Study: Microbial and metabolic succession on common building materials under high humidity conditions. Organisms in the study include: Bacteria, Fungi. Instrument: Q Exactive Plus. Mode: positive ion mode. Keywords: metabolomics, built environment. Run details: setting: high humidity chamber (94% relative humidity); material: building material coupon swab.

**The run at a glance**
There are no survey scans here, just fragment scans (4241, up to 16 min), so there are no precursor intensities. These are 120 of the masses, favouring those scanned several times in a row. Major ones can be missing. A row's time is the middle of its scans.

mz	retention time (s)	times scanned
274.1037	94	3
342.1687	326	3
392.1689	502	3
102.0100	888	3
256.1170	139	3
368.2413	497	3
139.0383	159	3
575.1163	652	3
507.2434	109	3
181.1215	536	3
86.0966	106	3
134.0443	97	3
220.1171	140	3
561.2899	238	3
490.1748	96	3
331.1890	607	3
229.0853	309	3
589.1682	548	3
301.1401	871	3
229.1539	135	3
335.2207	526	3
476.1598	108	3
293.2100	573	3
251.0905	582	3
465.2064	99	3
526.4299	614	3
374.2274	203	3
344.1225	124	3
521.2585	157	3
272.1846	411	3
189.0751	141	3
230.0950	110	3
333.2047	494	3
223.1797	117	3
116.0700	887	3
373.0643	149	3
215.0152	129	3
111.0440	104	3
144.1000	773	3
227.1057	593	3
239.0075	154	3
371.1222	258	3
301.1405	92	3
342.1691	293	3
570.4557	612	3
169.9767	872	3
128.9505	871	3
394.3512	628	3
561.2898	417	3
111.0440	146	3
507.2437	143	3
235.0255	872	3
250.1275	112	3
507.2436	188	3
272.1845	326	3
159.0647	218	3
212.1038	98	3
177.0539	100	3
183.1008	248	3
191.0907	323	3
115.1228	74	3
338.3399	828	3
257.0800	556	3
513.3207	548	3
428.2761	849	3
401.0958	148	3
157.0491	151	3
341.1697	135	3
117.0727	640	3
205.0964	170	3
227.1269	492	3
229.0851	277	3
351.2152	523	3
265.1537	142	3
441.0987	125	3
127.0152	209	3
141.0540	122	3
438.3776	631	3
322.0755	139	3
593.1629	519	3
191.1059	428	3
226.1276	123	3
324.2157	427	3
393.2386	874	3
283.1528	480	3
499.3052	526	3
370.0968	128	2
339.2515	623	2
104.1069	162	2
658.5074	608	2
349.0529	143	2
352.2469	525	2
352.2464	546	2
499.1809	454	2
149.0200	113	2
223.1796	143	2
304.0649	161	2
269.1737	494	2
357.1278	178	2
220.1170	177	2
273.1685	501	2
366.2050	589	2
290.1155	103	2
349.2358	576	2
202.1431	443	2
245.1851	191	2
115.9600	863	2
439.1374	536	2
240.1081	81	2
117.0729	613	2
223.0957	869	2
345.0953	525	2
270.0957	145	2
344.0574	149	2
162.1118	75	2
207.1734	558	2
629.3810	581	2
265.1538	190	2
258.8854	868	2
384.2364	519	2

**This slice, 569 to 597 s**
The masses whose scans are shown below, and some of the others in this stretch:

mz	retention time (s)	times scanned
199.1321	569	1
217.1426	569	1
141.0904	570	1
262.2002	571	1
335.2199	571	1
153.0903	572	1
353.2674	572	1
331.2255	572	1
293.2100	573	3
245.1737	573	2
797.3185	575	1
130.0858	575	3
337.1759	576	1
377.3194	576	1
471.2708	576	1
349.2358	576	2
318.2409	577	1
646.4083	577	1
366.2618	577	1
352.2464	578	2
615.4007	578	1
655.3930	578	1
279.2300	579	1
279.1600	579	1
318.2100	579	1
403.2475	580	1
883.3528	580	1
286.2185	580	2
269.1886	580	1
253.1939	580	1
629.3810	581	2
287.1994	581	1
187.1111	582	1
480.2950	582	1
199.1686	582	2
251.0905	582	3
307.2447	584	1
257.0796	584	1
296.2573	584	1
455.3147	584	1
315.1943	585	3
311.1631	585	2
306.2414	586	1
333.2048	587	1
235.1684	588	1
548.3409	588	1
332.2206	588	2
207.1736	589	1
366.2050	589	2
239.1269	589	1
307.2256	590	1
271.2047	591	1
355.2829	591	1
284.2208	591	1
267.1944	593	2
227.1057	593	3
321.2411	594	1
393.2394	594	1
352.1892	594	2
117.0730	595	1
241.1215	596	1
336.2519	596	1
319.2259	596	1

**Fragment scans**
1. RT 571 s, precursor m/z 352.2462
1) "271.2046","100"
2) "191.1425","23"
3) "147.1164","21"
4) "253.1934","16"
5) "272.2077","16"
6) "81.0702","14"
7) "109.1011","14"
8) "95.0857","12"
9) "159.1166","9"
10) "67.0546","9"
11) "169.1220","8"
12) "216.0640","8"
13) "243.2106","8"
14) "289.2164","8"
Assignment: Ion C20H34NO4+, likely [M+NH4]+ of C20H30O4; structure open.
Peak formulas, by exact mass:
  67.0546 = C5H7+
  81.0702 = C6H9+
  95.0857 = C7H11+
  109.1011 = C8H13+
  147.1164 = C11H15+
  159.1166 = C12H15+
  169.1220 = C10H17O2+
  191.1425 = C13H19O+
  243.2106 = C18H27+
  271.2046 = C19H27O+
  289.2164 = C19H29O2+

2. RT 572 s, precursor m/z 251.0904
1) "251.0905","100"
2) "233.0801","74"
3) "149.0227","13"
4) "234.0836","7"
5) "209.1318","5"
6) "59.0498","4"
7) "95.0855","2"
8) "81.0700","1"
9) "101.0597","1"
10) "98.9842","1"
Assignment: Ion C13H15O5+, likely [M+H]+ of C13H14O5; structure open.
Chance of each structure for C13H14O5 [M+H]+:
  Citrinin, CC1=c2c(C)c(O)c(C(=O)O)c(O)c2=COC1C 0.29
  4-(1,3-benzodioxol-5-yl)-3,3-dimethyl-4-oxobutanoic acid, CC(C)(CC(=O)O)C(=O)c1ccc2c(c1)OCO2 0.05
  4-(1,3-benzodioxol-5-yl)-2,3-dimethyl-4-oxobutanoic acid, CC(C(=O)O)C(C)C(=O)c1ccc2c(c1)OCO2 0.05
  4-(1,3-benzodioxol-5-yl)-2,2-dimethyl-4-oxobutanoic acid, CC(C)(CC(=O)c1ccc2c(c1)OCO2)C(=O)O 0.05
  other 0.56
Peak formulas, by exact mass:
  59.0498 = C3H7O+
  149.0227 = C8H5O3+
  233.0801 = C13H13O4+
  251.0905 = precursor

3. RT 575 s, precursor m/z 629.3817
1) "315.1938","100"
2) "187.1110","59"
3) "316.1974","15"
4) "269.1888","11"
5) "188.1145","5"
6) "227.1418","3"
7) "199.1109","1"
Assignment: Ion formula C40H53O6+; adduct and structure open. Likely class: Prenol lipids.
Peak formulas, by exact mass:
  187.1110 = C13H15O+
  269.1888 = C19H25O+
  315.1938 = C20H27O3+

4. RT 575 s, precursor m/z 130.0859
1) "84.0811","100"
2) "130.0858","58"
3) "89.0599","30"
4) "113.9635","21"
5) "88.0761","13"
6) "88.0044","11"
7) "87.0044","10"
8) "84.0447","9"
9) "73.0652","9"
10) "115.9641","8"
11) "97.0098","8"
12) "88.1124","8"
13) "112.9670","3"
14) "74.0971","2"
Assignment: Ion C6H12NO2+, likely [M+H]+ of C6H11NO2; structure open. Likely class: Carboxylic acids and derivatives.
Chance of each structure for C6H11NO2 [M+H]+:
  Pipecolic acid, O=C(O)C1CCCCN1 0.19
  cycloleucine, NC1(C(=O)O)CCCC1 0.07
  N-Methyl-L-proline, CN1CCCC1C(=O)O 0.04
  2-iminohexanoic acid, CCCCC(=N)C(=O)O 0.04
  other 0.66
Peak formulas, by exact mass:
  73.0652 = C4H9O+
  84.0447 = C4H6NO+
  84.0811 = C5H10N+
  88.0761 = C4H10NO+
  89.0599 = C4H9O2+
  130.0858 = precursor

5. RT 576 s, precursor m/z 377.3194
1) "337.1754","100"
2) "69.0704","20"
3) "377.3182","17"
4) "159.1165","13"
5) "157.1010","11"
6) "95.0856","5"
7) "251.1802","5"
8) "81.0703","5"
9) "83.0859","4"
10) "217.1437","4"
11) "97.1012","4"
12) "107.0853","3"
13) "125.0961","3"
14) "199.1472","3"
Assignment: Ion formula C28H41+; adduct and structure open. This scan alone may not settle the call. Much of the strong signal is not assigned to this ion.

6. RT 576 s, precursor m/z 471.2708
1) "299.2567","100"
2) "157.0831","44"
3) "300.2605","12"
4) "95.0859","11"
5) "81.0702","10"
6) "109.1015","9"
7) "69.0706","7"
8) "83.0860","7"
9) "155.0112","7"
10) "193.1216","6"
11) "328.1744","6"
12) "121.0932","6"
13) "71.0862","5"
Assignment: Likely the lipid LPG 15:0 (C21H43O9P, [M+H]+).
Peak formulas, by exact mass:
  69.0706 = C5H9+
  71.0862 = C5H11+
  81.0702 = C6H9+
  83.0860 = C6H11+
  95.0859 = C7H11+
  109.1015 = C8H13+
  193.1216 = C12H17O2+
  299.2567 = C18H35O3+

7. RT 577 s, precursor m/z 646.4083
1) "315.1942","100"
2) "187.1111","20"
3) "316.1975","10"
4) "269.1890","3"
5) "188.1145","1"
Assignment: [2M+NH4]+ of C20H26O3; a weak lead is CC(C)c1ccc2c(c1)C(=O)CC1C(C)(C(=O)O)CCCC21C or something close to it. Another ion of the same compound would help confirm this.
Peak formulas, by exact mass:
  187.1111 = C13H15O+
  315.1942 = C20H27O3+

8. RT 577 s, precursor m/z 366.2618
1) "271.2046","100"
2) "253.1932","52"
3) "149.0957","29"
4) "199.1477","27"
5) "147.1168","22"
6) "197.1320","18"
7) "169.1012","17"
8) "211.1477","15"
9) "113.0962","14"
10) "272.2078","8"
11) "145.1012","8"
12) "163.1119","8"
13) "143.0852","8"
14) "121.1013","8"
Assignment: Ion C21H36NO4+, likely [M+NH4]+ of C21H32O4; structure open.
Peak formulas, by exact mass:
  113.0962 = C7H13O+
  121.1013 = C9H13+
  143.0852 = C11H11+
  145.1012 = C11H13+
  147.1168 = C11H15+
  149.0957 = C10H13O+
  163.1119 = C11H15O+
  169.1012 = C13H13+
  197.1320 = C15H17+
  199.1477 = C15H19+
  271.2046 = C19H27O+

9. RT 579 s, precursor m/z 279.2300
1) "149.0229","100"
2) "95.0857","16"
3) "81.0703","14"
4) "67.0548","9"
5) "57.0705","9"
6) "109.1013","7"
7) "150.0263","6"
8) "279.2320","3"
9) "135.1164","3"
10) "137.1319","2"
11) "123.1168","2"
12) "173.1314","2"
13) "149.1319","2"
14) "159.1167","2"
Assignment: Ion formula C18H31O2+; adduct and structure open. Much of the strong signal is not assigned to this ion.

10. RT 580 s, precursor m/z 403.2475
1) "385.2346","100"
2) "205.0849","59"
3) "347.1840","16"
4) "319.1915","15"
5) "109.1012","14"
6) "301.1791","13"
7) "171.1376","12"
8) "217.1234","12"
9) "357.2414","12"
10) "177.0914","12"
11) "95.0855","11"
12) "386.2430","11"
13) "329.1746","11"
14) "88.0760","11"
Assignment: Ion formula C24H35O5+; adduct and structure open.
Peak formulas, by exact mass:
  95.0855 = C7H11+
  109.1012 = C8H13+
  171.1376 = C10H19O2+
  177.0914 = C11H13O2+
  205.0849 = C12H13O3+
  301.1791 = C19H25O3+
  319.1915 = C19H27O4+
  329.1746 = C20H25O4+
  347.1840 = C20H27O5+
  357.2414 = C23H33O3+
  386.2430 = C24H34O4+•

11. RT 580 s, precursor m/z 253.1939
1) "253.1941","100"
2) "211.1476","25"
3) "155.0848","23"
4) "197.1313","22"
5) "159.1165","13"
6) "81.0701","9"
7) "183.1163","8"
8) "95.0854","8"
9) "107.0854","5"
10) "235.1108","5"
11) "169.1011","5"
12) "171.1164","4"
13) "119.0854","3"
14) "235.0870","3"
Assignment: Ion formula C19H25+; adduct and structure open.
Peak formulas, by exact mass:
  81.0701 = C6H9+
  95.0854 = C7H11+
  107.0854 = C8H11+
  119.0854 = C9H11+
  155.0848 = C12H11+
  159.1165 = C12H15+
  169.1011 = C13H13+
  171.1164 = C13H15+
  183.1163 = C14H15+
  197.1313 = C15H17+
  211.1476 = C16H19+
  253.1941 = precursor

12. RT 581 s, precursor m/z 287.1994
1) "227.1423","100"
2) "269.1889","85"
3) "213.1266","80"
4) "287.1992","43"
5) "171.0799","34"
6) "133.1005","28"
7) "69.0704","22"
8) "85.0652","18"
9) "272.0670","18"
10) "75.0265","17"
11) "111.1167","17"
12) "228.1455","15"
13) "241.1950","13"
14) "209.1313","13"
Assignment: Ion formula C19H27O2+; adduct and structure open.
Peak formulas, by exact mass:
  69.0704 = C5H9+
  85.0652 = C5H9O+
  111.1167 = C8H15+
  133.1005 = C10H13+
  171.0799 = C12H11O+
  209.1313 = C16H17+
  213.1266 = C15H17O+
  227.1423 = C16H19O+
  241.1950 = C18H25+
  269.1889 = C19H25O+
  287.1992 = precursor

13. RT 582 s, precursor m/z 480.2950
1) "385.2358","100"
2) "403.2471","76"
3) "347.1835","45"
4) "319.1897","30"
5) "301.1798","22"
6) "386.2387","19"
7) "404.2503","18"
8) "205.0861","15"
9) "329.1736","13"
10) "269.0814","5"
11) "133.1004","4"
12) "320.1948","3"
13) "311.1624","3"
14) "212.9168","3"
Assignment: Ion C26H42NO7+, likely [M+NH4]+ of C26H38O7; structure open.
Chance of each structure for C26H38O7 [M+NH4]+:
  COc1cc(OC)c2c(c1)C(CCCCCCCCCC(=O)CCC(C)OC(C)=O)OC2=O (in silico) 0.11
  CJ-13, COc1cc(OC)c2c(c1)C(CCCCCCCCCC(CCC(C)=O)OC(C)=O)OC2=O 0.05
  other 0.84
Peak formulas, by exact mass:
  205.0861 = C12H13O3+
  301.1798 = C19H25O3+
  319.1897 = C19H27O4+
  347.1835 = C20H27O5+
  385.2358 = C24H33O4+
  403.2471 = C24H35O5+

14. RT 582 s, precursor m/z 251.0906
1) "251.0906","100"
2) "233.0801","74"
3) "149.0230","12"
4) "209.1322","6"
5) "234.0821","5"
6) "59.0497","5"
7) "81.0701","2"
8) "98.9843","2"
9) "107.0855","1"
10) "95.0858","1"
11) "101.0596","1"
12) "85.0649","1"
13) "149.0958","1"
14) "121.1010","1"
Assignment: Ion C13H15O5+, likely [M+H]+ of C13H14O5; structure open.
Chance of each structure for C13H14O5 [M+H]+:
  Citrinin, CC1=c2c(C)c(O)c(C(=O)O)c(O)c2=COC1C 0.29
  4-(1,3-benzodioxol-5-yl)-3,3-dimethyl-4-oxobutanoic acid, CC(C)(CC(=O)O)C(=O)c1ccc2c(c1)OCO2 0.05
  4-(1,3-benzodioxol-5-yl)-2,3-dimethyl-4-oxobutanoic acid, CC(C(=O)O)C(C)C(=O)c1ccc2c(c1)OCO2 0.05
  4-(1,3-benzodioxol-5-yl)-2,2-dimethyl-4-oxobutanoic acid, CC(C)(CC(=O)c1ccc2c(c1)OCO2)C(=O)O 0.05
  other 0.56
Peak formulas, by exact mass:
  59.0497 = C3H7O+
  149.0230 = C8H5O3+
  233.0801 = C13H13O4+
  251.0906 = precursor

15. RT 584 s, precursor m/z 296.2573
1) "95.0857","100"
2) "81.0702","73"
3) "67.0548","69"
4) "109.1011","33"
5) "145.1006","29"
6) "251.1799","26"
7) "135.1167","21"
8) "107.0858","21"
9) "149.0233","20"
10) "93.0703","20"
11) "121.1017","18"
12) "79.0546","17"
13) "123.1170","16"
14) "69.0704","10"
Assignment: Ion formula C18H34NO2+; adduct and structure open. Another ion of the same compound would help confirm this.
Peak formulas, by exact mass:
  67.0548 = C5H7+
  69.0704 = C5H9+
  79.0546 = C6H7+
  81.0702 = C6H9+
  93.0703 = C7H9+
  95.0857 = C7H11+
  107.0858 = C8H11+
  109.1011 = C8H13+
  121.1017 = C9H13+
  123.1170 = C9H15+
  135.1167 = C10H15+
  145.1006 = C11H13+

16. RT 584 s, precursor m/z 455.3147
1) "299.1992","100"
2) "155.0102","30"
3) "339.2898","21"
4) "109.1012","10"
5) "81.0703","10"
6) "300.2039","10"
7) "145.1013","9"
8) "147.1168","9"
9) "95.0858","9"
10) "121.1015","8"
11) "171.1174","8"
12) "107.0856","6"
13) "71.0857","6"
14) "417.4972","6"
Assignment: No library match. Formula candidates: C29H43O4+, score 0.73. Under C29H43O4+: fragments: 339.2898 C21H39O3+, 299.1992 C20H27O2+, 171.1174 C13H15+, 147.1168 C11H15+, 145.1013 C11H13+, 121.1015 C9H13+, 109.1012 C8H13+, 107.0856 C8H11+, 95.0858 C7H11+, 81.0703 C6H9+, 71.0857 C5H11+.

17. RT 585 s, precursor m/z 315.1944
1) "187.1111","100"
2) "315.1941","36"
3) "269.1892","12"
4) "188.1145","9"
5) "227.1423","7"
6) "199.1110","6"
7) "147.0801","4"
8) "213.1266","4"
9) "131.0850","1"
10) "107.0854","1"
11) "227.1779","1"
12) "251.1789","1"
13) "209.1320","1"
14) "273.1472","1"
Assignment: Neutral formula C20H26O3 ([M+H]+); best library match 1,4a-dimethyl-9-oxo-7-propan-2-yl-3,4,10,10a-tetrahydro-2H-phenanthrene-1-carboxylic acid, SMILES CC(C)c1ccc2c(c1)C(=O)CC1C(C)(C(=O)O)CCCC21C. No standard was run, so an isomer is possible. Belongs to Lipids and lipid-like molecules > Prenol lipids.
Peak formulas, by exact mass:
  131.0850 = C10H11+
  147.0801 = C10H11O+
  187.1111 = C13H15O+
  199.1110 = C14H15O+
  209.1320 = C16H17+
  213.1266 = C15H17O+
  227.1423 = C16H19O+
  251.1789 = C19H23+
  269.1892 = C19H25O+
  273.1472 = C17H21O3+
  315.1941 = precursor

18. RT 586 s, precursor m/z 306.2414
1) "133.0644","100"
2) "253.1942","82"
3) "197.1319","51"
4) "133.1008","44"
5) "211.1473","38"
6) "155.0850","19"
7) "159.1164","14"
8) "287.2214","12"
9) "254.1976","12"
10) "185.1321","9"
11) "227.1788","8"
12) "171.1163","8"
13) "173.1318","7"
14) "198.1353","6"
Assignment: Ion C19H32NO2+, likely [M+NH4]+ of C19H28O2; structure open.
Peak formulas, by exact mass:
  133.0644 = C9H9O+
  133.1008 = C10H13+
  155.0850 = C12H11+
  159.1164 = C12H15+
  173.1318 = C13H17+
  211.1473 = C16H19+
  227.1788 = C17H23+
  253.1942 = C19H25+

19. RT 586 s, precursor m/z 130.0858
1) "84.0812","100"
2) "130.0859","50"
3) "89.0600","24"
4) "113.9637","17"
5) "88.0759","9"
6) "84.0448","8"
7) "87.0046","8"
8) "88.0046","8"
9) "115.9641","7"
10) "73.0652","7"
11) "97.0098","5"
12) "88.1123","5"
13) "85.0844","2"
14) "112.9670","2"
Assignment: Ion C6H12NO2+, likely [M+H]+ of C6H11NO2; structure open. Likely class: Carboxylic acids and derivatives.
Chance of each structure for C6H11NO2 [M+H]+:
  Pipecolic acid, O=C(O)C1CCCCN1 0.19
  cycloleucine, NC1(C(=O)O)CCCC1 0.07
  N-Methyl-L-proline, CN1CCCC1C(=O)O 0.04
  2-iminohexanoic acid, CCCCC(=N)C(=O)O 0.04
  other 0.66
Peak formulas, by exact mass:
  73.0652 = C4H9O+
  84.0448 = C4H6NO+
  84.0812 = C5H10N+
  88.0759 = C4H10NO+
  89.0600 = C4H9O2+
  130.0859 = precursor

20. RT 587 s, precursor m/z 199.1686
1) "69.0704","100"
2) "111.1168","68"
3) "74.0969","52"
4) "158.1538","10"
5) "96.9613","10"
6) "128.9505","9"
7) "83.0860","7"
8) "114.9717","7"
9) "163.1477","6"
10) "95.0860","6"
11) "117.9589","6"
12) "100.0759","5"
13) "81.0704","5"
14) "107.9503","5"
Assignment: Ion C12H23O2+, likely [M+H]+ of C12H22O2; structure open.
Peak formulas, by exact mass:
  69.0704 = C5H9+
  81.0704 = C6H9+
  83.0860 = C6H11+
  95.0860 = C7H11+
  111.1168 = C8H15+
  163.1477 = C12H19+

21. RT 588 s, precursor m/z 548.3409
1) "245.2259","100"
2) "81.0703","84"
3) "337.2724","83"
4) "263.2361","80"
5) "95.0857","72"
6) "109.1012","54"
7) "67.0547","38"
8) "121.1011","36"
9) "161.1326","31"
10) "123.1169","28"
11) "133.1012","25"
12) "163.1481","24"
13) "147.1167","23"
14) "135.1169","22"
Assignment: Ion C27H50NO10+, likely [M+NH4]+ of C27H46O10; structure open. Likely class: Fatty Acyls.
Peak formulas, by exact mass:
  67.0547 = C5H7+
  81.0703 = C6H9+
  95.0857 = C7H11+
  109.1012 = C8H13+
  121.1011 = C9H13+
  123.1169 = C9H15+
  133.1012 = C10H13+
  135.1169 = C10H15+
  147.1167 = C11H15+
  161.1326 = C12H17+
  163.1481 = C12H19+
  245.2259 = C18H29+
  263.2361 = C18H31O+
  337.2724 = C21H37O3+

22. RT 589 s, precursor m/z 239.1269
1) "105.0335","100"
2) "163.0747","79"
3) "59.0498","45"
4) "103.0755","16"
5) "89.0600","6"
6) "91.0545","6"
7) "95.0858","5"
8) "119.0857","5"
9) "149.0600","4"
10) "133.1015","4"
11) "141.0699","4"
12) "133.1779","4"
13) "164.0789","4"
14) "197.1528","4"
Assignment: Ion C13H19O4+, likely [M+H]+ of C13H18O4; structure open.
Chance of each structure for C13H18O4 [M+H]+:
  2-[2-(2-methoxyethoxy)ethoxy]-1-phenylethanone, COCCOCCOCC(=O)c1ccccc1 0.14
  1-(2-hydroxypropoxy)propan-2-yl benzoate, CC(O)COCC(C)OC(=O)c1ccccc1 0.09
  other 0.77
Peak formulas, by exact mass:
  59.0498 = C3H7O+
  89.0600 = C4H9O2+
  91.0545 = C7H7+
  95.0858 = C7H11+
  103.0755 = C5H11O2+
  105.0335 = C7H5O+
  119.0857 = C9H11+
  133.1015 = C10H13+
  149.0600 = C9H9O2+
  163.0747 = C10H11O2+

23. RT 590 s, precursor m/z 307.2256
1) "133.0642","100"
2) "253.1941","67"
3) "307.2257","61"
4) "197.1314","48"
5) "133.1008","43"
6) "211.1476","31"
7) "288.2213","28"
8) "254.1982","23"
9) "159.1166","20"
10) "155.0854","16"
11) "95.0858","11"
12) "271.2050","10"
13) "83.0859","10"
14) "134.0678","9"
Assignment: Ion C19H31O3+, likely [M+H]+ of C19H30O3; structure open. Likely class: Steroids and steroid derivatives.
Chance of each structure for C19H30O3 [M+H]+:
  Androstenetriol, CC12CCC(O)CC1=CCC1C2CCC2(C)C(O)C(O)CC12 0.08
  CC12CCC(O)CC1=CCC1C2C(O)CC2(C)C(O)CCC12 0.06
  beta-AET, CC12CCC(O)CC1=CC(O)C1C2CCC2(C)C(O)CCC12 0.05
  Androst-5-ene-3beta,17beta,19-triol, CC12CCC3C(CC=C4CC(O)CCC43CO)C1CCC2O 0.04
  other 0.77
Peak formulas, by exact mass:
  83.0859 = C6H11+
  95.0858 = C7H11+
  133.0642 = C9H9O+
  133.1008 = C10H13+
  155.0854 = C12H11+
  159.1166 = C12H15+
  211.1476 = C16H19+
  253.1941 = C19H25+
  271.2050 = C19H27O+
  307.2257 = precursor

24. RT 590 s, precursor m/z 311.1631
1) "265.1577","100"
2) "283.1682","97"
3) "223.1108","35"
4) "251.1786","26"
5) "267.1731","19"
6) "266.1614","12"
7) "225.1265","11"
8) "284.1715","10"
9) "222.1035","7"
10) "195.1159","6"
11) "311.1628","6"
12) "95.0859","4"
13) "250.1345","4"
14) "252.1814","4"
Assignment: Ion formula C20H23O3+; adduct and structure open.
Peak formulas, by exact mass:
  95.0859 = C7H11+
  195.1159 = C15H15+
  223.1108 = C16H15O+
  225.1265 = C16H17O+
  265.1577 = C19H21O+
  267.1731 = C19H23O+
  283.1682 = C19H23O2+
  311.1628 = precursor

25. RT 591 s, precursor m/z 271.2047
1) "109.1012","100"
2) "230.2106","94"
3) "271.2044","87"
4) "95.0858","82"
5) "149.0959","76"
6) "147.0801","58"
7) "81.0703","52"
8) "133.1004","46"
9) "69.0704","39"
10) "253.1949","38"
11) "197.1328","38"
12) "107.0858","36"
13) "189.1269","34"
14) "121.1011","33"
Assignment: Ion formula C19H27O+; adduct and structure open.
Peak formulas, by exact mass:
  69.0704 = C5H9+
  81.0703 = C6H9+
  95.0858 = C7H11+
  107.0858 = C8H11+
  109.1012 = C8H13+
  121.1011 = C9H13+
  133.1004 = C10H13+
  147.0801 = C10H11O+
  149.0959 = C10H13O+
  189.1269 = C13H17O+
  197.1328 = C15H17+
  253.1949 = C19H25+
  271.2044 = precursor

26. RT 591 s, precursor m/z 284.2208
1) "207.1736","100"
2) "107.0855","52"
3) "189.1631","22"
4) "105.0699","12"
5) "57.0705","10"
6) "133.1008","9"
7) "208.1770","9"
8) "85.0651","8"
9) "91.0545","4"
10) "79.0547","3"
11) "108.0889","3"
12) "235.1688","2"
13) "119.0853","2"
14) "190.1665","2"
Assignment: Tentative composition C16H30NO3+. Another ion of the same compound would help confirm this.
Peak formulas, by exact mass:
  57.0705 = C4H9+
  85.0651 = C5H9O+
  105.0699 = C8H9+
  107.0855 = C8H11+
  133.1008 = C10H13+
  189.1631 = C14H21+
  207.1736 = C14H23O+

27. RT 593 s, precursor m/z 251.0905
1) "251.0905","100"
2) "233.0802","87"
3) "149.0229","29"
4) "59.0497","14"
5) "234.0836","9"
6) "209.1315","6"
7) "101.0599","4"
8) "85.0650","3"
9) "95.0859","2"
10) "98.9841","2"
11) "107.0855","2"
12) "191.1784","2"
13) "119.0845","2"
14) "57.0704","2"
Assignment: Ion C13H15O5+, likely [M+H]+ of C13H14O5; structure open.
Chance of each structure for C13H14O5 [M+H]+:
  Citrinin, CC1=c2c(C)c(O)c(C(=O)O)c(O)c2=COC1C 0.29
  4-(1,3-benzodioxol-5-yl)-3,3-dimethyl-4-oxobutanoic acid, CC(C)(CC(=O)O)C(=O)c1ccc2c(c1)OCO2 0.05
  4-(1,3-benzodioxol-5-yl)-2,3-dimethyl-4-oxobutanoic acid, CC(C(=O)O)C(C)C(=O)c1ccc2c(c1)OCO2 0.05
  4-(1,3-benzodioxol-5-yl)-2,2-dimethyl-4-oxobutanoic acid, CC(C)(CC(=O)c1ccc2c(c1)OCO2)C(=O)O 0.05
  other 0.56
Peak formulas, by exact mass:
  59.0497 = C3H7O+
  101.0599 = C5H9O2+
  149.0229 = C8H5O3+
  233.0802 = C13H13O4+
  251.0905 = precursor

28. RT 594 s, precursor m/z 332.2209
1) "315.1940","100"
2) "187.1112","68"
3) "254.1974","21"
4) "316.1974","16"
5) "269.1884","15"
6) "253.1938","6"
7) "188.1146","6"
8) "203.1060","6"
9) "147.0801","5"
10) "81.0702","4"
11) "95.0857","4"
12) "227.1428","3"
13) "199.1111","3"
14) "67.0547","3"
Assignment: Ion formula C20H30NO3+; adduct and structure open.
Peak formulas, by exact mass:
  81.0702 = C6H9+
  147.0801 = C10H11O+
  187.1112 = C13H15O+
  203.1060 = C13H15O2+
  253.1938 = C19H25+
  269.1884 = C19H25O+
  315.1940 = C20H27O3+

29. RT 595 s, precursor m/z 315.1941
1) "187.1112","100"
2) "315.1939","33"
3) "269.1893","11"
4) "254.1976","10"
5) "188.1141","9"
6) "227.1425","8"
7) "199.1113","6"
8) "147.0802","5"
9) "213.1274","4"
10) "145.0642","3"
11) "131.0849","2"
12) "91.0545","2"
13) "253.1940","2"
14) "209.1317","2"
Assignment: C20H26O3, seen as [M+H]+. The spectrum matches 1,4a-dimethyl-9-oxo-7-propan-2-yl-3,4,10,10a-tetrahydro-2H-phenanthrene-1-carboxylic acid, CC(C)c1ccc2c(c1)C(=O)CC1C(C)(C(=O)O)CCCC21C (MSI level 2). No standard was run, so an isomer is possible. Compound class: Prenol lipids.
Peak formulas, by exact mass:
  131.0849 = C10H11+
  145.0642 = C10H9O+
  147.0802 = C10H11O+
  187.1112 = C13H15O+
  199.1113 = C14H15O+
  209.1317 = C16H17+
  213.1274 = C15H17O+
  227.1425 = C16H19O+
  269.1893 = C19H25O+
  315.1939 = precursor

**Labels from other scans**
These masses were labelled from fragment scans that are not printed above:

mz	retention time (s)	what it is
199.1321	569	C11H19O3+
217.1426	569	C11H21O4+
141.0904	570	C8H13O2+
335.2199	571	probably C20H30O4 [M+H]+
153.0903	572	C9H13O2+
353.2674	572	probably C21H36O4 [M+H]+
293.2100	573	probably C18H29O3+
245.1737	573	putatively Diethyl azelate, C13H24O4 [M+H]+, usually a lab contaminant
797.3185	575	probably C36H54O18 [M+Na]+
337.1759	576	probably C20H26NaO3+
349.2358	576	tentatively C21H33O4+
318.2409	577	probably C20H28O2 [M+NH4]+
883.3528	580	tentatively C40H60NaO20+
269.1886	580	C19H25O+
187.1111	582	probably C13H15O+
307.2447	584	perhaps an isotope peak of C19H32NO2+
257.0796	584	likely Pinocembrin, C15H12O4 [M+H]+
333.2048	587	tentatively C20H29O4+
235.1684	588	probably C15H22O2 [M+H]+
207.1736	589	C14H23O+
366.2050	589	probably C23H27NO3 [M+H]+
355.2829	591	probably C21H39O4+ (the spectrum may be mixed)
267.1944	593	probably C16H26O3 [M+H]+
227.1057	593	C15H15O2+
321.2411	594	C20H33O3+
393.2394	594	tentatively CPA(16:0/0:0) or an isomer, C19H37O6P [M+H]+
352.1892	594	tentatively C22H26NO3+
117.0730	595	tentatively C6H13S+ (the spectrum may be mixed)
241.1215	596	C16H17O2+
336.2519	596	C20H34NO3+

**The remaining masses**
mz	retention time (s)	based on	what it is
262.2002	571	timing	probably [M+NH4]+ of the molecule that gives 245.1737 (putatively Diethyl azelate), usually a lab contaminant
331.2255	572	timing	probably [M+H-H2O]+ of the molecule that gives 366.2618 (C21H32O4)
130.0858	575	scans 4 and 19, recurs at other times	probably C6H11NO2 [M+H]+ (perhaps background, or a peak's tail)
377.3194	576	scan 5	probably C28H41+ (the spectrum may be mixed)
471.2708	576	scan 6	likely LPG 15:0, C21H43O9P [M+H]+
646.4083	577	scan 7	tentatively CC(C)c1ccc2c(c1)C(=O)CC1C(C)(C(=O)O)CCCC21C or an isomer, C20H26O3 [2M+NH4]+
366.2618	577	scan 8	probably C21H32O4 [M+NH4]+
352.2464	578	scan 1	probably C20H30O4 [M+NH4]+
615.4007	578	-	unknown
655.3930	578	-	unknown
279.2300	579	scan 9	probably C18H31O2+ (the spectrum may be mixed)
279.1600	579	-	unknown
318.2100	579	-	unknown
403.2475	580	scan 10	C24H35O5+
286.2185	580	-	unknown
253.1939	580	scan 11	C19H25+
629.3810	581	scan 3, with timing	probably [2M+H]+ of the molecule that gives 646.4083 (tentatively CC(C)c1ccc2c(c1)C(=O)CC1C(C)(C(=O)O)CCCC21C or an isomer)
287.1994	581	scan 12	C19H27O2+
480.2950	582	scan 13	probably C26H38O7 [M+NH4]+
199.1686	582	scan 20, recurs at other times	probably C12H22O2 [M+H]+ (perhaps background, or a peak's tail)
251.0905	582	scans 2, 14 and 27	probably C13H14O5 [M+H]+
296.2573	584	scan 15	probably C18H34NO2+
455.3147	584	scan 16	unknown
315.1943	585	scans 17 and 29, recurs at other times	putatively 1,4a-dimethyl-9-oxo-7-propan-2-yl-3,4,10,10a-tetrahydro-2H-phenanthrene-1-carboxylic acid, C20H26O3 [M+H]+ (perhaps background, or a peak's tail)
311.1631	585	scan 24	C20H23O3+
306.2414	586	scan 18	probably C19H28O2 [M+NH4]+
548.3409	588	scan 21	probably C27H46O10 [M+NH4]+
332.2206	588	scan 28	C20H30NO3+
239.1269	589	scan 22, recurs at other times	probably C13H18O4 [M+H]+ (perhaps background, or a peak's tail)
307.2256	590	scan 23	probably C19H30O3 [M+H]+
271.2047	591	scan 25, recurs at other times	C19H27O+ (perhaps background, or a peak's tail)
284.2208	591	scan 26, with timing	probably [M+NH4]+ of the molecule that gives 267.1944 (C16H26O3)
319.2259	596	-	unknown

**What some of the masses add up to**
- At 573 s, 2 masses probably come from one molecule, putatively Diethyl azelate (C13H24O4), usually a lab contaminant: 245.1737 [M+H]+ and 262.2002 [M+NH4]+.
- At 577 s, 2 masses probably come from one molecule, tentatively CC(C)c1ccc2c(c1)C(=O)CC1C(C)(C(=O)O)CCCC21C or an isomer (C20H26O3): 646.4083 [2M+NH4]+ and 629.3810 [2M+H]+.
- At 577 s, 2 masses probably come from one molecule, C21H32O4: 366.2618 [M+NH4]+ and 331.2255 [M+H-H2O]+.
- At 593 s, 2 masses probably come from one molecule, C16H26O3: 267.1944 [M+H]+ and 284.2208 [M+NH4]+.